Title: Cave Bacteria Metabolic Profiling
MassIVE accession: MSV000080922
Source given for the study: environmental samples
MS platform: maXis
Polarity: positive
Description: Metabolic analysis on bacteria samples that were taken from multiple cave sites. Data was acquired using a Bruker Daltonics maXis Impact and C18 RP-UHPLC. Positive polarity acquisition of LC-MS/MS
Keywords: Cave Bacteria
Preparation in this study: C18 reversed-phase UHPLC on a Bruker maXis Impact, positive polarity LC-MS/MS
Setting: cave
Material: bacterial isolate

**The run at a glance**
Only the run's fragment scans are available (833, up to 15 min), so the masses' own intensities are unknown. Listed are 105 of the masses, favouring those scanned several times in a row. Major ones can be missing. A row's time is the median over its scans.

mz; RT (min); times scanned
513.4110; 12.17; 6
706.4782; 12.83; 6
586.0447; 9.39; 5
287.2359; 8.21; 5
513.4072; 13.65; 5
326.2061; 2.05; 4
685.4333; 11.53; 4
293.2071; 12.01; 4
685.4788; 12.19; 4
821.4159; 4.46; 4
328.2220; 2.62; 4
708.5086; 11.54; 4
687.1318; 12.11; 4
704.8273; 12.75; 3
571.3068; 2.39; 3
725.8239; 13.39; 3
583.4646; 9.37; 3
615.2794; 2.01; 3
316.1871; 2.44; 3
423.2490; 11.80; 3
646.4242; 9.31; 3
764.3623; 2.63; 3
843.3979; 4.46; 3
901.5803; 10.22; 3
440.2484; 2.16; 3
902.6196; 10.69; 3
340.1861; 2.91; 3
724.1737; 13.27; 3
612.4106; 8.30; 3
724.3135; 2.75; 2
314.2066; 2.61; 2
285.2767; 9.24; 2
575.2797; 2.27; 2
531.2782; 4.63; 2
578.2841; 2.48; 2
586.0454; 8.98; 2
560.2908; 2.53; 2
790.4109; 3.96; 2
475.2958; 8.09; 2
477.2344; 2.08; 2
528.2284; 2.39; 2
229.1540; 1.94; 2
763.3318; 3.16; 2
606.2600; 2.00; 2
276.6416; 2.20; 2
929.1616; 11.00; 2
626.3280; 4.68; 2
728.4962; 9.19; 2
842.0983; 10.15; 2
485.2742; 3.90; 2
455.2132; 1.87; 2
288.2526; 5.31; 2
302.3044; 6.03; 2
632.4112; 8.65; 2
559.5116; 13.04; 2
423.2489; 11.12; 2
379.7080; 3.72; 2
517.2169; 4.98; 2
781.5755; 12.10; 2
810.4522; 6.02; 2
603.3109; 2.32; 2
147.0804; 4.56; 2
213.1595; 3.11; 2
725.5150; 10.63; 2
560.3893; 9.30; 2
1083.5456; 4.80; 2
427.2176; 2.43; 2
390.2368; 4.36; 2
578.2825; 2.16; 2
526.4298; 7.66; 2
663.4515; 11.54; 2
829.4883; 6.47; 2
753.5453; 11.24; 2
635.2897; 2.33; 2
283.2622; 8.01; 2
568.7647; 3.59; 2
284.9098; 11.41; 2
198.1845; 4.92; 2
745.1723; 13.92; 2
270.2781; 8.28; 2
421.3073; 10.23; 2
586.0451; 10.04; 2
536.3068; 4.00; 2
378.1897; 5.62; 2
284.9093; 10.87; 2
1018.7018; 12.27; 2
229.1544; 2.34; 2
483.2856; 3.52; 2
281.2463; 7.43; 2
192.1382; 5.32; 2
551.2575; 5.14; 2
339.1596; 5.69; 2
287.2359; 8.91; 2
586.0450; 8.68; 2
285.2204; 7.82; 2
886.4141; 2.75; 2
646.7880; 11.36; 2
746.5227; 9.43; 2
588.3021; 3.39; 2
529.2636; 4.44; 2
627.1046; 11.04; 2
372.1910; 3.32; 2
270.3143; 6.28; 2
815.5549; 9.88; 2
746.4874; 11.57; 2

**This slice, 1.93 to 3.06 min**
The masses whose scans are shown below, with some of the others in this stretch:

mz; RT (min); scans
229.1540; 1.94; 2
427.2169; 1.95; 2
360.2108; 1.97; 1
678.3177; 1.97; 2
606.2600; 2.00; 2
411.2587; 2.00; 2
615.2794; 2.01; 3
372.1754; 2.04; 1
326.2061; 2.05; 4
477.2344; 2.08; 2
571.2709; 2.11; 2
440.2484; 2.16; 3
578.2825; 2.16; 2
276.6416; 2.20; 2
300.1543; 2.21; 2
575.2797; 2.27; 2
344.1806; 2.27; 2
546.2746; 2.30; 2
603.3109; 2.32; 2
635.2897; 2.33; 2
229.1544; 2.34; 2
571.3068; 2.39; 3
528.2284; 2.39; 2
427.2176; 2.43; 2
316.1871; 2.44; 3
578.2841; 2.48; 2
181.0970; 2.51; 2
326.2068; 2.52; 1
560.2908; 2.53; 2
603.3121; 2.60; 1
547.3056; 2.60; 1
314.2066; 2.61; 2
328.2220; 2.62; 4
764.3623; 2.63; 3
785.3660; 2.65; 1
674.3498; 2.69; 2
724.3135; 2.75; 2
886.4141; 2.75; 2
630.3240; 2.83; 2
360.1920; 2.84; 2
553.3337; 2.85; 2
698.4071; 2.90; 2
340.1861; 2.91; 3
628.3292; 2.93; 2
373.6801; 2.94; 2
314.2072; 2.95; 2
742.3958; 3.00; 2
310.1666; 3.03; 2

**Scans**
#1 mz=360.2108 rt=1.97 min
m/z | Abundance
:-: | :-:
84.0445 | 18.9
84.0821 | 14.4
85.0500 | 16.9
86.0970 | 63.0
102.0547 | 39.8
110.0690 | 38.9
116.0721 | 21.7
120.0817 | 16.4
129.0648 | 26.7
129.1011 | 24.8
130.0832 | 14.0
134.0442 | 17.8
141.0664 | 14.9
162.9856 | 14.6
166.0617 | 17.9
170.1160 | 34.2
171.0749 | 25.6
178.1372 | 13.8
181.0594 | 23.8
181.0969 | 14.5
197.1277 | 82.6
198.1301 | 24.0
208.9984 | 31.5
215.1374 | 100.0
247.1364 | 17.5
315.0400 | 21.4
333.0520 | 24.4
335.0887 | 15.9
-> Low-mass fragments fit 116.0721 C5H10NO2+, 102.0547 C4H8NO2+, 86.0970 C5H12N+, 84.0821 C5H10N+. No formula scored well. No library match.

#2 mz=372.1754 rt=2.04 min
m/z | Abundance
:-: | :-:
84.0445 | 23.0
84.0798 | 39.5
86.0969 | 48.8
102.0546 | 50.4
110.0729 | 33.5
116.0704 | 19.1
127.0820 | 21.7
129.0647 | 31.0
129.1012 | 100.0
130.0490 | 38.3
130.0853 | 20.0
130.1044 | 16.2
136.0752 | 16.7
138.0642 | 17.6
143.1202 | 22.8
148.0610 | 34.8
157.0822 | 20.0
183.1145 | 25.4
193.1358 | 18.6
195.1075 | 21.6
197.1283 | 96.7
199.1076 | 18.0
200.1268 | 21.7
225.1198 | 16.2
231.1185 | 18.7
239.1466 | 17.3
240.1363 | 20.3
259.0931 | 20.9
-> Best ion formula, uncertain: C16H26N3O7+. A better scan would help confirm this. (p = 0.78).
Fragment ions: 84.0445 C4H6NO+; 84.0798 C5H10N+; 86.0969 C5H12N+; 102.0546 C4H8NO2+; 116.0704 C5H10NO2+; 129.0647 C5H9N2O2+; 129.1012 C6H13N2O+; 130.0490 C5H8NO3+; 130.0853 C6H12NO2+; 136.0752 C8H10NO+; 148.0610 C5H10NO4+; 183.1145 C9H15N2O2+; 193.1358 C11H17N2O+; 197.1283 C10H17N2O2+; 199.1076 C9H15N2O3+; 200.1268 C10H18NO3+; 239.1466 C10H23O6+; 240.1363 C11H18N3O3+; 259.0931 C10H15N2O6+
Chance of each structure: Glu-Leu-Glu, CC(C)CC(NC(=O)C(N)CCC(=O)O)C(=O)NC(CCC(=O)O)C(=O)O as [M+H-H2O]+: 8%; CC(C)CC(NC(=O)C1CCC(=O)N1)C(=O)NC(CCC(=O)O)C(=O)O as [M+H]+ (in silico): 3%; something else: 89%

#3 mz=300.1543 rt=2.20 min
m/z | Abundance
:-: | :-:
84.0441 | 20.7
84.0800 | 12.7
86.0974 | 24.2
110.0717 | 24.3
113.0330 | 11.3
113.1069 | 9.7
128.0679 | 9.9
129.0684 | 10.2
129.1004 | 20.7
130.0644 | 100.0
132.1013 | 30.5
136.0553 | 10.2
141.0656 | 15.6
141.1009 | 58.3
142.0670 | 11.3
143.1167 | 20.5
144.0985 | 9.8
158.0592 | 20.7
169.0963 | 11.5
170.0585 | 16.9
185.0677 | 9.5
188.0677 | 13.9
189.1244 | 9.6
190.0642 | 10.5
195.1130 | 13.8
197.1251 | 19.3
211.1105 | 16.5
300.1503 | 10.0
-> Low-mass fragments fit 113.1069 C6H13N2+, 113.0330 C4H5N2O2+, 86.0974 C5H12N+, 84.0800 C5H10N+. Formula candidates: C12H19N7NaO+ 0.37; C13H22N3O5+ 0.23. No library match.

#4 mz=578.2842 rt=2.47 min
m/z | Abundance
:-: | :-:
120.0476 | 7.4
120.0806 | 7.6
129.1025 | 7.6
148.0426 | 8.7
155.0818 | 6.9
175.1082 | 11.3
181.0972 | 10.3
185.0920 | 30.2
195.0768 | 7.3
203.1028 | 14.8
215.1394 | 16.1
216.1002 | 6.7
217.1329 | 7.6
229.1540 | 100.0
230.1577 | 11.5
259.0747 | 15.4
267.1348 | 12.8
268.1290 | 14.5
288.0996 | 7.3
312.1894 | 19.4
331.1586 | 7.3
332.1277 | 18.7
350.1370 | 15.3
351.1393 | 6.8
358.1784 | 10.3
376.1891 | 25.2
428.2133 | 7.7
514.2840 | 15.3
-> Ion C24H44N5O9S+, likely [M+H]+ of C24H43N5O9S; structure open. (p = 0.86).
Fragment ions: 120.0476 C4H10NOS+; 120.0806 C8H10N+; 129.1025 C6H13N2O+; 148.0426 C5H10NO2S+; 155.0818 C7H11N2O2+; 175.1082 C7H15N2O3+; 181.0972 C9H13N2O2+; 185.0920 C8H13N2O3+; 195.0768 C9H11N2O3+; 203.1028 C8H15N2O4+; 215.1394 C10H19N2O3+; 217.1329 C13H17N2O+; 229.1540 C11H21N2O3+; 268.1290 C12H18N3O4+; 332.1277 C13H22N3O5S+

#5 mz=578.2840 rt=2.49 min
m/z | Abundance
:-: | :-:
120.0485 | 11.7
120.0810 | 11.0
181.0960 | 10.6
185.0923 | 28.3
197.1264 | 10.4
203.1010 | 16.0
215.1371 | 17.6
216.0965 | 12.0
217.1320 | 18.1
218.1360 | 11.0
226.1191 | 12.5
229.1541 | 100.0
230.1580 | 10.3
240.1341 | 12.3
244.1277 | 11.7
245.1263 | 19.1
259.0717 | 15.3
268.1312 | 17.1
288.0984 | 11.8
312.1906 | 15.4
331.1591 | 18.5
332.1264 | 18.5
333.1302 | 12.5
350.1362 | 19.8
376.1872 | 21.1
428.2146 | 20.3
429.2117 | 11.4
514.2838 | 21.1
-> Ion C24H44N5O9S+, likely [M+H]+ of C24H43N5O9S; structure open. (p = 0.85).
Fragment ions: 120.0485 C4H10NOS+; 120.0810 C8H10N+; 185.0923 C8H13N2O3+; 226.1191 C10H16N3O3+; 229.1541 C11H21N2O3+; 240.1341 C11H18N3O3+

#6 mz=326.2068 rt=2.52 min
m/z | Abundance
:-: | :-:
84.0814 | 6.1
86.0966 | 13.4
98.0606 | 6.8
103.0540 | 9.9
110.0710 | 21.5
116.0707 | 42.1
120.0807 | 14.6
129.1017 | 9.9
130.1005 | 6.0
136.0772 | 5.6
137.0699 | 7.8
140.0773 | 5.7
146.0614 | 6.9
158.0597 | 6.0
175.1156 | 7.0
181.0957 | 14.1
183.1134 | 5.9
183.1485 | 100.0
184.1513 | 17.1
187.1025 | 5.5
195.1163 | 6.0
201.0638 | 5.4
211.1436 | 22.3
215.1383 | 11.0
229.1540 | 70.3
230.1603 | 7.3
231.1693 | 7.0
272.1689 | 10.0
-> Ion C16H28N3O4+, likely [M+H]+ of C16H27N3O4; structure open. A better scan would help confirm this. (p = 0.89).
Fragment ions: 84.0814 C5H10N+; 86.0966 C5H12N+; 98.0606 C5H8NO+; 103.0540 C8H7+; 110.0710 C5H8N3+; 116.0707 C5H10NO2+; 120.0807 C8H10N+; 129.1017 C6H13N2O+; 136.0772 C8H10NO+; 137.0699 C7H9N2O+; 146.0614 C9H8NO+; 158.0597 C10H8NO+; 181.0957 C9H13N2O2+; 183.1134 C9H15N2O2+; 183.1485 C10H19N2O+; 195.1163 C15H15+; 211.1436 C11H19N2O2+; 215.1383 C10H19N2O3+; 229.1540 C11H21N2O3+ (C5H7NO lost); 231.1693 C11H23N2O3+ (C5H5NO lost)
Chance of each structure for C16H27N3O4 [M+H]+: Pro-Pro-Ile, CCC(C)C(NC(=O)C1CCCN1C(=O)C1CCCN1)C(=O)O: 12%; something else: 88%

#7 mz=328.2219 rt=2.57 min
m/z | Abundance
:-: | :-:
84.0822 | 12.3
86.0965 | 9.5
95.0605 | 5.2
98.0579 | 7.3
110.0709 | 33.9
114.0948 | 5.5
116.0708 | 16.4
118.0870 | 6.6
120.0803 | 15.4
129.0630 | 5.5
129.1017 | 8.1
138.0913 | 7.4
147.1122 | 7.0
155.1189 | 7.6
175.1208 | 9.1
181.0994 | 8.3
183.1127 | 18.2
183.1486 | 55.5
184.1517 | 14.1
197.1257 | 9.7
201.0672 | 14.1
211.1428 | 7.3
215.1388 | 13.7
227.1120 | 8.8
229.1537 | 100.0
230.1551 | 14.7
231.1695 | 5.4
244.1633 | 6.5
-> Tentatively Diprotin B, CC(C)CC(NC(=O)C1CCCN1C(=O)C(N)C(C)C)C(=O)O or a related isomer (C16H29N3O4, [M+H]+). (p = 0.52).
Fragment ions: 84.0822 C5H10N+; 86.0965 C5H12N+; 95.0605 C5H7N2+; 110.0709 C5H8N3+; 116.0708 C5H10NO2+; 118.0870 C5H12NO2+; 120.0803 C8H10N+; 129.1017 C6H13N2O+; 138.0913 C8H12NO+; 147.1122 C6H15N2O2+; 155.1189 C8H15N2O+; 183.1127 C9H15N2O2+; 183.1486 C10H19N2O+; 211.1428 C11H19N2O2+; 215.1388 C10H19N2O3+; 229.1537 C11H21N2O3+ (C5H9NO lost); 231.1695 C11H23N2O3+ (C5H7NO lost); 244.1633 C11H22N3O3+ (C5H8O lost)
Chance of each structure for C16H29N3O4 [M+H]+: Diprotin B, CC(C)CC(NC(=O)C1CCCN1C(=O)C(N)C(C)C)C(=O)O: 26%; CCC(C)C(NC(=O)C1CCCN1C(=O)C(N)C(C)C)C(=O)O: 14%; something else: 60%

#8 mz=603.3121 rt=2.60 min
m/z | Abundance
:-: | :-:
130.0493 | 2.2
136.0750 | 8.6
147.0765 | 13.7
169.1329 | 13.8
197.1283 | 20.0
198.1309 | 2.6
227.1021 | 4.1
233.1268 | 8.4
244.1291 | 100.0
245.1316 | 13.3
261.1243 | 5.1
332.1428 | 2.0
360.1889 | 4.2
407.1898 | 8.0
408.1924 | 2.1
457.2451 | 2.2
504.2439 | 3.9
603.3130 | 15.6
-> [M+H]+ of C29H42N6O8; probably CC(C)C(N)C(=O)N1CCCC1C(=O)NC(Cc1ccc(O)cc1)C(=O)N1CCCC1C(=O)NC(CCC(N)=O)C(=O)O or a near isomer. (p = 0.77). Class: Polypeptides.
Fragment ions: 136.0750 C8H10NO+; 147.0765 C5H11N2O3+; 169.1329 C9H17N2O+; 197.1283 C10H17N2O2+; 244.1291 C10H18N3O4+; 261.1243 C14H17N2O3+; 603.3130 precursor

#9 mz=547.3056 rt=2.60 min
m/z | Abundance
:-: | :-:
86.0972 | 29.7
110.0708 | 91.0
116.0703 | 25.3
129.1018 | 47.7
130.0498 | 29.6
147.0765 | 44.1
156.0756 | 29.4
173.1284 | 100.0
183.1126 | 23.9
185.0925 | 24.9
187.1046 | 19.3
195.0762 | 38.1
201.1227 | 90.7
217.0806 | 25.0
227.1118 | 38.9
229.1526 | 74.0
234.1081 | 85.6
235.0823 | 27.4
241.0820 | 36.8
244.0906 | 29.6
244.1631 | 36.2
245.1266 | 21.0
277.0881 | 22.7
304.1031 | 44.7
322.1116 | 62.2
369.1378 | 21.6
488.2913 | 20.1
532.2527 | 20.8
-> Ion C23H43N6O9+, likely [M+H]+ of C23H42N6O9; structure open. A better scan would help confirm this. (p = 0.90).
Fragment ions: 86.0972 C5H12N+; 110.0708 C5H8N3+; 116.0703 C5H10NO2+; 129.1018 C6H13N2O+; 130.0498 C5H8NO3+; 147.0765 C5H11N2O3+; 173.1284 C8H17N2O2+; 183.1126 C9H15N2O2+; 185.0925 C8H13N2O3+; 195.0762 C9H11N2O3+; 201.1227 C9H17N2O3+; 229.1526 C11H21N2O3+; 234.1081 C8H16N3O5+; 244.1631 C11H22N3O3+; 304.1031 C12H18NO8+; 322.1116 C12H20NO9+; 369.1378 C10H21N6O9+

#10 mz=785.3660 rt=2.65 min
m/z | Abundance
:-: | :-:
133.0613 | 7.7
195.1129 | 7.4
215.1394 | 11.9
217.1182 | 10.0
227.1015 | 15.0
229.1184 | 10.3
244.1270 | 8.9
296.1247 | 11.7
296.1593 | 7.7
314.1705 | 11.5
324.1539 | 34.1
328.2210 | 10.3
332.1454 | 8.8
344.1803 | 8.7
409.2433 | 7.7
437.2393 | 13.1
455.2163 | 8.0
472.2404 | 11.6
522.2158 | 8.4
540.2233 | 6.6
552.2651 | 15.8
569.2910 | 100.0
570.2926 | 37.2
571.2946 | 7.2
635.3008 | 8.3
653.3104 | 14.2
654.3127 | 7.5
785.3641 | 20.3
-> Best ion formula, uncertain: C33H53N8O14+. (p = 0.59).
Fragment ions: 133.0613 C4H9N2O3+; 195.1129 C10H15N2O2+; 215.1394 C10H19N2O3+; 785.3641 precursor

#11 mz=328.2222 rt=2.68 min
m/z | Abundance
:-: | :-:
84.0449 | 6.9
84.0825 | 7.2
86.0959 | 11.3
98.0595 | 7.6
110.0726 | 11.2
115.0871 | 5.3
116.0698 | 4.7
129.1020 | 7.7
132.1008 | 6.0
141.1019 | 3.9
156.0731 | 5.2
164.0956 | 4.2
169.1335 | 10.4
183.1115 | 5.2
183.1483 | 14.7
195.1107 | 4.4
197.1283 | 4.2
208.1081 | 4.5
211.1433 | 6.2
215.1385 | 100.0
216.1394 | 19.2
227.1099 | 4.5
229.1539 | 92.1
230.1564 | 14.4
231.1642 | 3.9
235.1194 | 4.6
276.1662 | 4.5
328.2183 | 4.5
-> Ion C16H30N3O4+, likely [M+H]+ of C16H29N3O4; structure open. (p = 0.95).
Fragment ions: 84.0449 C4H6NO+; 84.0825 C5H10N+; 86.0959 C5H12N+; 98.0595 C5H8NO+; 115.0871 C5H11N2O+; 116.0698 C5H10NO2+; 129.1020 C6H13N2O+; 132.1008 C6H14NO2+; 169.1335 C9H17N2O+; 183.1115 C9H15N2O2+; 183.1483 C10H19N2O+; 195.1107 C10H15N2O2+; 197.1283 C10H17N2O2+; 211.1433 C11H19N2O2+; 215.1385 C10H19N2O3+; 229.1539 C11H21N2O3+ (C5H9NO lost)
Chance of each structure for C16H29N3O4 [M+H]+: CCC(C)C(NC(=O)C1CCCN1C(=O)C(N)C(C)C)C(=O)O: 24%; Diprotin B, CC(C)CC(NC(=O)C1CCCN1C(=O)C(N)C(C)C)C(=O)O: 17%; Ile-Pro-Val, CCC(C)C(N)C(=O)N1CCCC1C(=O)NC(C(=O)O)C(C)C: 7%; something else: 52%

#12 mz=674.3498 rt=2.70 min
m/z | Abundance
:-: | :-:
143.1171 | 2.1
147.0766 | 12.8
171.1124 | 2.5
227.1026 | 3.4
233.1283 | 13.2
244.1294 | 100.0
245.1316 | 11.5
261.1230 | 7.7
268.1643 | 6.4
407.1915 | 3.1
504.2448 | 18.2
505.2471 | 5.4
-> Tentatively CC(N)C(=O)NC(C(=O)N1CCCC1C(=O)NC(Cc1ccc(O)cc1)C(=O)N1CCCC1C(=O)NC(CCC(N)=O)C(=O)O)C(C)C or a related isomer (C32H47N7O9, [M+H]+). (p = 0.51).
Fragment ions: 147.0766 C5H11N2O3+; 233.1283 C13H17N2O2+; 261.1230 C14H17N2O3+

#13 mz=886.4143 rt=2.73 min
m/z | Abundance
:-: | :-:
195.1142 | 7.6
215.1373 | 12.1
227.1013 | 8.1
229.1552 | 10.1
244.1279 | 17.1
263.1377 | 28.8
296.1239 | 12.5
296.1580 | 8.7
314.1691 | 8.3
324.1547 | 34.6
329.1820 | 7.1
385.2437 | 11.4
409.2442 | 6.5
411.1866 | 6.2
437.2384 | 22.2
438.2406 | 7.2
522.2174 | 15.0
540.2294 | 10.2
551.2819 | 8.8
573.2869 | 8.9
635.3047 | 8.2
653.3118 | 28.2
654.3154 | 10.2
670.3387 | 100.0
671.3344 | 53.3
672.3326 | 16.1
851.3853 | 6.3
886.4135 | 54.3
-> Ion C37H60N9O16+, likely [M+H]+ of C37H59N9O16; structure open. (p = 0.78).
Fragment ions: 195.1142 C10H15N2O2+; 229.1552 C11H21N2O3+; 851.3853 C37H55N8O15+ (H2O + NH3 lost); 886.4135 precursor

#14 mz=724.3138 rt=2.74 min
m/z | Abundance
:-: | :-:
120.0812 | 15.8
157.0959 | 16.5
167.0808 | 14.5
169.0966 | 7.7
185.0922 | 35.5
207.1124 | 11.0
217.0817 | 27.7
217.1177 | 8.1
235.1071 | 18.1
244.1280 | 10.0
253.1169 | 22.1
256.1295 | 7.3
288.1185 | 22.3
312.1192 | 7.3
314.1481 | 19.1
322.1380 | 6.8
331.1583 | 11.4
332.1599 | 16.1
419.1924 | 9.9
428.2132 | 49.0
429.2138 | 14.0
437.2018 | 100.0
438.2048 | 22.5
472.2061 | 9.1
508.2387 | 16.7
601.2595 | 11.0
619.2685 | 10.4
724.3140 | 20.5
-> Ion C31H46N7O13+, likely [M+H]+ of C31H45N7O13; structure open. (p = 0.89).
Fragment ions: 120.0812 C8H10N+; 167.0808 C8H11N2O2+; 169.0966 C8H13N2O2+; 185.0922 C8H13N2O3+; 207.1124 C11H15N2O2+; 235.1071 C12H15N2O3+
Chance of each structure for C31H45N7O13 [M+H]+: CC(NC(=O)C(CCC(=O)O)NC(=O)C(N)CO)C(=O)N1CCCC1C(=O)NC(CO)C(=O)NC(Cc1ccccc1)C(=O)NC(CO)C(=O)O (in silico): 16%; CC(NC(=O)C(CO)NC(=O)C(N)CCC(=O)O)C(=O)N1CCCC1C(=O)NC(CO)C(=O)NC(Cc1ccccc1)C(=O)NC(CO)C(=O)O (in silico): 4%; something else: 80%

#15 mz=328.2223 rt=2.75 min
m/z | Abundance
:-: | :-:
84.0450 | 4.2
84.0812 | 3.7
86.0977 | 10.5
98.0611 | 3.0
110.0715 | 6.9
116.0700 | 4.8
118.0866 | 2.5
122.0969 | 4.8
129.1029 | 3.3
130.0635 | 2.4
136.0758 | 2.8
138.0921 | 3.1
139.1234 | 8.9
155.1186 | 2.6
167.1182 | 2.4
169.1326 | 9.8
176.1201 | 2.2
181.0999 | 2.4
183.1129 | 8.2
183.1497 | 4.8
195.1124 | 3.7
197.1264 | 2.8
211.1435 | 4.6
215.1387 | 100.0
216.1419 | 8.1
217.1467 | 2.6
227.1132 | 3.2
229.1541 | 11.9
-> Tentatively Ile-Pro-Val, CCC(C)C(N)C(=O)N1CCCC1C(=O)NC(C(=O)O)C(C)C or a related isomer (C16H29N3O4, [M+H]+). (p = 0.51).
Fragment ions: 84.0450 C4H6NO+; 86.0977 C5H12N+; 110.0715 C5H8N3+; 116.0700 C5H10NO2+; 122.0969 C8H12N+; 139.1234 C8H15N2+; 169.1326 C9H17N2O+; 183.1129 C9H15N2O2+; 183.1497 C10H19N2O+; 211.1435 C11H19N2O2+; 215.1387 C10H19N2O3+; 229.1541 C11H21N2O3+ (C5H9NO lost)
Chance of each structure for C16H29N3O4 [M+H]+: Ile-Pro-Val, CCC(C)C(N)C(=O)N1CCCC1C(=O)NC(C(=O)O)C(C)C: 31%; Leu-Pro-Val, CC(C)CC(N)C(=O)N1CCCC1C(=O)NC(C(=O)O)C(C)C: 6%; Diprotin B, CC(C)CC(NC(=O)C1CCCN1C(=O)C(N)C(C)C)C(=O)O: 4%; something else: 59%

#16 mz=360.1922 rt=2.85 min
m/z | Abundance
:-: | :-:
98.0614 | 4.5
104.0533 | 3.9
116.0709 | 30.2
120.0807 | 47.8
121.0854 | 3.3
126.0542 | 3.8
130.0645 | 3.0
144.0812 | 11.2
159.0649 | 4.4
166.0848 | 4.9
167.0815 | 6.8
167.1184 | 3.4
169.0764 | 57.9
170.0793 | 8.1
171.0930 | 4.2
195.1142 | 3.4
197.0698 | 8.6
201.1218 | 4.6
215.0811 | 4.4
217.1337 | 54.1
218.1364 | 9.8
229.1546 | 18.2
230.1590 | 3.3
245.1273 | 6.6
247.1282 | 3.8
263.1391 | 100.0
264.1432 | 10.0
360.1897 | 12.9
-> Tentatively Pro-Phe-Pro, O=C(NC(Cc1ccccc1)C(=O)N1CCCC1C(=O)O)C1CCCN1 or a related isomer (C19H25N3O4, [M+H]+). (p = 0.51). Class: Polypeptides.
Fragment ions: 98.0614 C5H8NO+; 116.0709 C5H10NO2+; 120.0807 C8H10N+; 144.0812 C10H10N+; 159.0649 C7H11O4+; 166.0848 C9H12NO2+; 167.0815 C8H11N2O2+; 169.0764 C11H9N2+; 171.0930 C11H11N2+; 197.0698 C12H9N2O+; 201.1218 C9H17N2O3+; 215.0811 C12H11N2O2+; 217.1337 C13H17N2O+; 229.1546 C11H21N2O3+; 245.1273 C14H17N2O2+; 263.1391 C14H19N2O3+ (C5H7NO lost); 360.1897 precursor

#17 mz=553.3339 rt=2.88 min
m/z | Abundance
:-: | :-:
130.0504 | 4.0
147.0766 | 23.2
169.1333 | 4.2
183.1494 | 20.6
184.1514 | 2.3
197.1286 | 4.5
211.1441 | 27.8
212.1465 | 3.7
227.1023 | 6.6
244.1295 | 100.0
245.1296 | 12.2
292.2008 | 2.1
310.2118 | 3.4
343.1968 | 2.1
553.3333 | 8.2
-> Tentatively CC(C)CC(N)C(=O)N1CCCC1C(=O)NC(C(=O)N1CCCC1C(=O)NC(CCC(N)=O)C(=O)O)C(C)C or a related isomer (C26H44N6O7, [M+H]+). (p = 0.54).
Fragment ions: 147.0766 C5H11N2O3+; 169.1333 C9H17N2O+; 183.1494 C10H19N2O+; 197.1286 C10H17N2O2+; 211.1441 C11H19N2O2+; 244.1295 C10H18N3O4+; 245.1296 C14H17N2O2+; 553.3333 precursor

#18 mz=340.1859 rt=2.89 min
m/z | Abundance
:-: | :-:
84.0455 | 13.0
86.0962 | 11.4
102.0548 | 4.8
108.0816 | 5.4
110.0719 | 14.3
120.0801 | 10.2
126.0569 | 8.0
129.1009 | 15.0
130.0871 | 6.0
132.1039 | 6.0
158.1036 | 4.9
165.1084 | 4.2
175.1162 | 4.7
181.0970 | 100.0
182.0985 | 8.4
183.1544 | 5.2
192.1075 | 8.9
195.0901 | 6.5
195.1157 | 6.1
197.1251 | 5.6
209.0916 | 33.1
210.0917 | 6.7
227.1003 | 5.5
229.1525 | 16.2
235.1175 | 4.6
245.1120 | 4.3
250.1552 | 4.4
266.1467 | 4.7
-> The ion is C16H26N3O5+. A better scan would help confirm this. (p = 0.93).
Fragment ions: 84.0455 C4H6NO+; 86.0962 C5H12N+; 102.0548 C4H8NO2+; 108.0816 C7H10N+; 110.0719 C5H8N3+; 120.0801 C8H10N+; 126.0569 C6H8NO2+; 129.1009 C6H13N2O+; 130.0871 C6H12NO2+; 132.1039 C6H14NO2+; 181.0970 C9H13N2O2+; 195.0901 C13H11N2+; 195.1157 C15H15+; 209.0916 C10H13N2O3+; 210.0917 C14H12NO+; 227.1003 C10H15N2O4+; 229.1525 C11H21N2O3+; 245.1120 C10H17N2O5+ (C6H9N lost); 250.1552 C13H20N3O2+ (C3H6O3 lost)
Chance of each structure: Glu-Pro-Ile, CCC(C)C(NC(=O)C1CCCN1C(=O)C(N)CCC(=O)O)C(=O)O as [M+H-H2O]+: 4%; CCC(C)C(NC(=O)C1CCCN1C(=O)C1CCC(=O)N1)C(=O)O as [M+H]+ (in silico): 3%; Glu-Pro-Leu, CC(C)CC(NC(=O)C1CCCN1C(=O)C(N)CCC(=O)O)C(=O)O as [M+H-H2O]+: 3%; CCC(C)C(NC(=O)C1CCC(=O)N1)C(=O)N1CCCC1C(=O)O as [M+H]+: 3%; something else: 87%

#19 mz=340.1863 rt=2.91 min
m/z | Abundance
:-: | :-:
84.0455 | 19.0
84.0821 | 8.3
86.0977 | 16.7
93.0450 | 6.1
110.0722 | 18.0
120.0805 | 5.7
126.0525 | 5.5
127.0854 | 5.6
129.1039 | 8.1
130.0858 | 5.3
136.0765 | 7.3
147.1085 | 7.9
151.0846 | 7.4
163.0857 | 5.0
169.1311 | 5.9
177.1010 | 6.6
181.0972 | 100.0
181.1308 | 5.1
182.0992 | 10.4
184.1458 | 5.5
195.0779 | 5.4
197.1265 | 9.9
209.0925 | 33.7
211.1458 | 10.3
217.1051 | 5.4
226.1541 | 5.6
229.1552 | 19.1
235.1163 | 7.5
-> Ion C16H26N3O5+, likely [M+H]+ of C16H25N3O5; structure open. (p = 0.75).
Fragment ions: 84.0455 C4H6NO+; 84.0821 C5H10N+; 86.0977 C5H12N+; 93.0450 C5H5N2+; 110.0722 C5H8N3+; 120.0805 C8H10N+; 127.0854 C6H11N2O+; 129.1039 C6H13N2O+; 130.0858 C6H12NO2+; 136.0765 C8H10NO+; 163.0857 C9H11N2O+; 177.1010 C10H13N2O+; 181.0972 C9H13N2O2+; 184.1458 C9H18N3O+; 195.0779 C9H11N2O3+; 197.1265 C10H17N2O2+; 209.0925 C10H13N2O3+; 211.1458 C11H19N2O2+; 226.1541 C11H20N3O2+; 229.1552 C11H21N2O3+

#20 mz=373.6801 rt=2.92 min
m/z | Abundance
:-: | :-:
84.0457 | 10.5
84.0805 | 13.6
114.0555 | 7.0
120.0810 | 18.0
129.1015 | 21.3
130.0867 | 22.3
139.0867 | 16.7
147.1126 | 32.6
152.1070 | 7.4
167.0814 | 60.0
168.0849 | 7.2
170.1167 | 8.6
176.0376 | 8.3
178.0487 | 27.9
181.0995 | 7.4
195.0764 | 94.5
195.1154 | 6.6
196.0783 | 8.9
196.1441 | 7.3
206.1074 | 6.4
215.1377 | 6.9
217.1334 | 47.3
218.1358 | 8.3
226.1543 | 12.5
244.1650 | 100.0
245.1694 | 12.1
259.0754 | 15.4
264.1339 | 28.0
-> Low-mass fragments fit 84.0805 C5H10N+, 84.0457 C4H6NO+. No formula scored well. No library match.

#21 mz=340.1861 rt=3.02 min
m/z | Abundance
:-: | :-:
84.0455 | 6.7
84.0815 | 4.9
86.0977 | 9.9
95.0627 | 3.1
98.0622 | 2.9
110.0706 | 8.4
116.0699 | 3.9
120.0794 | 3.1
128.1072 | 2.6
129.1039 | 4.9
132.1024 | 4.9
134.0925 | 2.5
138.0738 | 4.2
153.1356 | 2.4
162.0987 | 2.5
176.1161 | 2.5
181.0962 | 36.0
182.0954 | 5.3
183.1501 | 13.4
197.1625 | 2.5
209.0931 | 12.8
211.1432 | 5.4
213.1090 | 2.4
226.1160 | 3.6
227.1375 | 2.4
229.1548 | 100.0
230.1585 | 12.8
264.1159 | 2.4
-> Ion C16H26N3O5+, likely [M+H]+ of C16H25N3O5; structure open. (p = 0.82).
Fragment ions: 84.0455 C4H6NO+; 84.0815 C5H10N+; 86.0977 C5H12N+; 110.0706 C5H8N3+; 129.1039 C6H13N2O+; 132.1024 C6H14NO2+; 181.0962 C9H13N2O2+; 182.0954 C13H12N+; 183.1501 C10H19N2O+; 209.0931 C10H13N2O3+; 211.1432 C11H19N2O2+; 229.1548 C11H21N2O3+

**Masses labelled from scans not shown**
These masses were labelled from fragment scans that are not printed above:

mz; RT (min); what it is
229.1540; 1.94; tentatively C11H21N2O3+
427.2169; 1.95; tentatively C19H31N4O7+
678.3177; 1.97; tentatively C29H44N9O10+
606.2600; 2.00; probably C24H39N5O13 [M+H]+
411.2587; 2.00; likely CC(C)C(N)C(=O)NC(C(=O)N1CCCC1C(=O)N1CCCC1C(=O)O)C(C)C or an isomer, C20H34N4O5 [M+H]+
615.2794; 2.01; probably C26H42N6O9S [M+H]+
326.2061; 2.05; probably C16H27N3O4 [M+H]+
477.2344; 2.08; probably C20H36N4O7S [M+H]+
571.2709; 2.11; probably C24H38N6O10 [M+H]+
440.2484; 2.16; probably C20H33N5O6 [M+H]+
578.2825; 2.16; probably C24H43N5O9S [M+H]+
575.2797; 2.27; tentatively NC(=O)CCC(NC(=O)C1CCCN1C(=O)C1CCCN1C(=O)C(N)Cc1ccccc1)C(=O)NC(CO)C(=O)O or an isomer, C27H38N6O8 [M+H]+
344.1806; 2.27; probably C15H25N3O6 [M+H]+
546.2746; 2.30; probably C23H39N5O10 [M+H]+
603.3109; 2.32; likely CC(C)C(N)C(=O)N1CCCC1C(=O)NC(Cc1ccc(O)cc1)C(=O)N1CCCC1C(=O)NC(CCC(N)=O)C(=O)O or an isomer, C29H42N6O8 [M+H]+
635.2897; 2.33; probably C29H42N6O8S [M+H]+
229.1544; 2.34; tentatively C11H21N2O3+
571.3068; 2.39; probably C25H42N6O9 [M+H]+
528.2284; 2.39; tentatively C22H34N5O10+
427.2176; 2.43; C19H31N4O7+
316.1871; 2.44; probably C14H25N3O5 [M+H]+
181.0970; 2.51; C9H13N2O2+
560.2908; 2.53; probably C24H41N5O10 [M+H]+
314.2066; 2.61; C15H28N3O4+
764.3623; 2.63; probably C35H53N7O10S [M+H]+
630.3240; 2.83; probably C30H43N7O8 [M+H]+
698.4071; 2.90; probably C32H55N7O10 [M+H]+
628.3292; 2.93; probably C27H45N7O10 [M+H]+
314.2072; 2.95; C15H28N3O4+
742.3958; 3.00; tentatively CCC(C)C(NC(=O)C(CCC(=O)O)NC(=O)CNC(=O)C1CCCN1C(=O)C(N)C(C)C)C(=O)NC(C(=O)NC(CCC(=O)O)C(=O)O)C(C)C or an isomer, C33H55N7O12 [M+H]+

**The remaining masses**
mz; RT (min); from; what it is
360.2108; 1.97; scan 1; not assigned
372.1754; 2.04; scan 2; tentatively C16H26N3O7+
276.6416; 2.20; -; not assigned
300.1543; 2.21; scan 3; not assigned
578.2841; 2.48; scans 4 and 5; probably C24H43N5O9S [M+H]+
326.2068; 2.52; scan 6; probably C16H27N3O4 [M+H]+
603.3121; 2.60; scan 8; likely CC(C)C(N)C(=O)N1CCCC1C(=O)NC(Cc1ccc(O)cc1)C(=O)N1CCCC1C(=O)NC(CCC(N)=O)C(=O)O or an isomer, C29H42N6O8 [M+H]+
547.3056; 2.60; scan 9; probably C23H42N6O9 [M+H]+
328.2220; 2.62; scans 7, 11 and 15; tentatively Diprotin B or an isomer, C16H29N3O4 [M+H]+
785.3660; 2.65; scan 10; tentatively C33H53N8O14+
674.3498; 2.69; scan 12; tentatively CC(N)C(=O)NC(C(=O)N1CCCC1C(=O)NC(Cc1ccc(O)cc1)C(=O)N1CCCC1C(=O)NC(CCC(N)=O)C(=O)O)C(C)C or an isomer, C32H47N7O9 [M+H]+
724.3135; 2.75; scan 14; probably C31H45N7O13 [M+H]+
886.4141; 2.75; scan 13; probably C37H59N9O16 [M+H]+
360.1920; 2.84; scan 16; tentatively Pro-Phe-Pro or an isomer, C19H25N3O4 [M+H]+
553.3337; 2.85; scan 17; tentatively CC(C)CC(N)C(=O)N1CCCC1C(=O)NC(C(=O)N1CCCC1C(=O)NC(CCC(N)=O)C(=O)O)C(C)C or an isomer, C26H44N6O7 [M+H]+
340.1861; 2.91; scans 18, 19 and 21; probably C16H25N3O5 [M+H]+
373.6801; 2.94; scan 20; not assigned
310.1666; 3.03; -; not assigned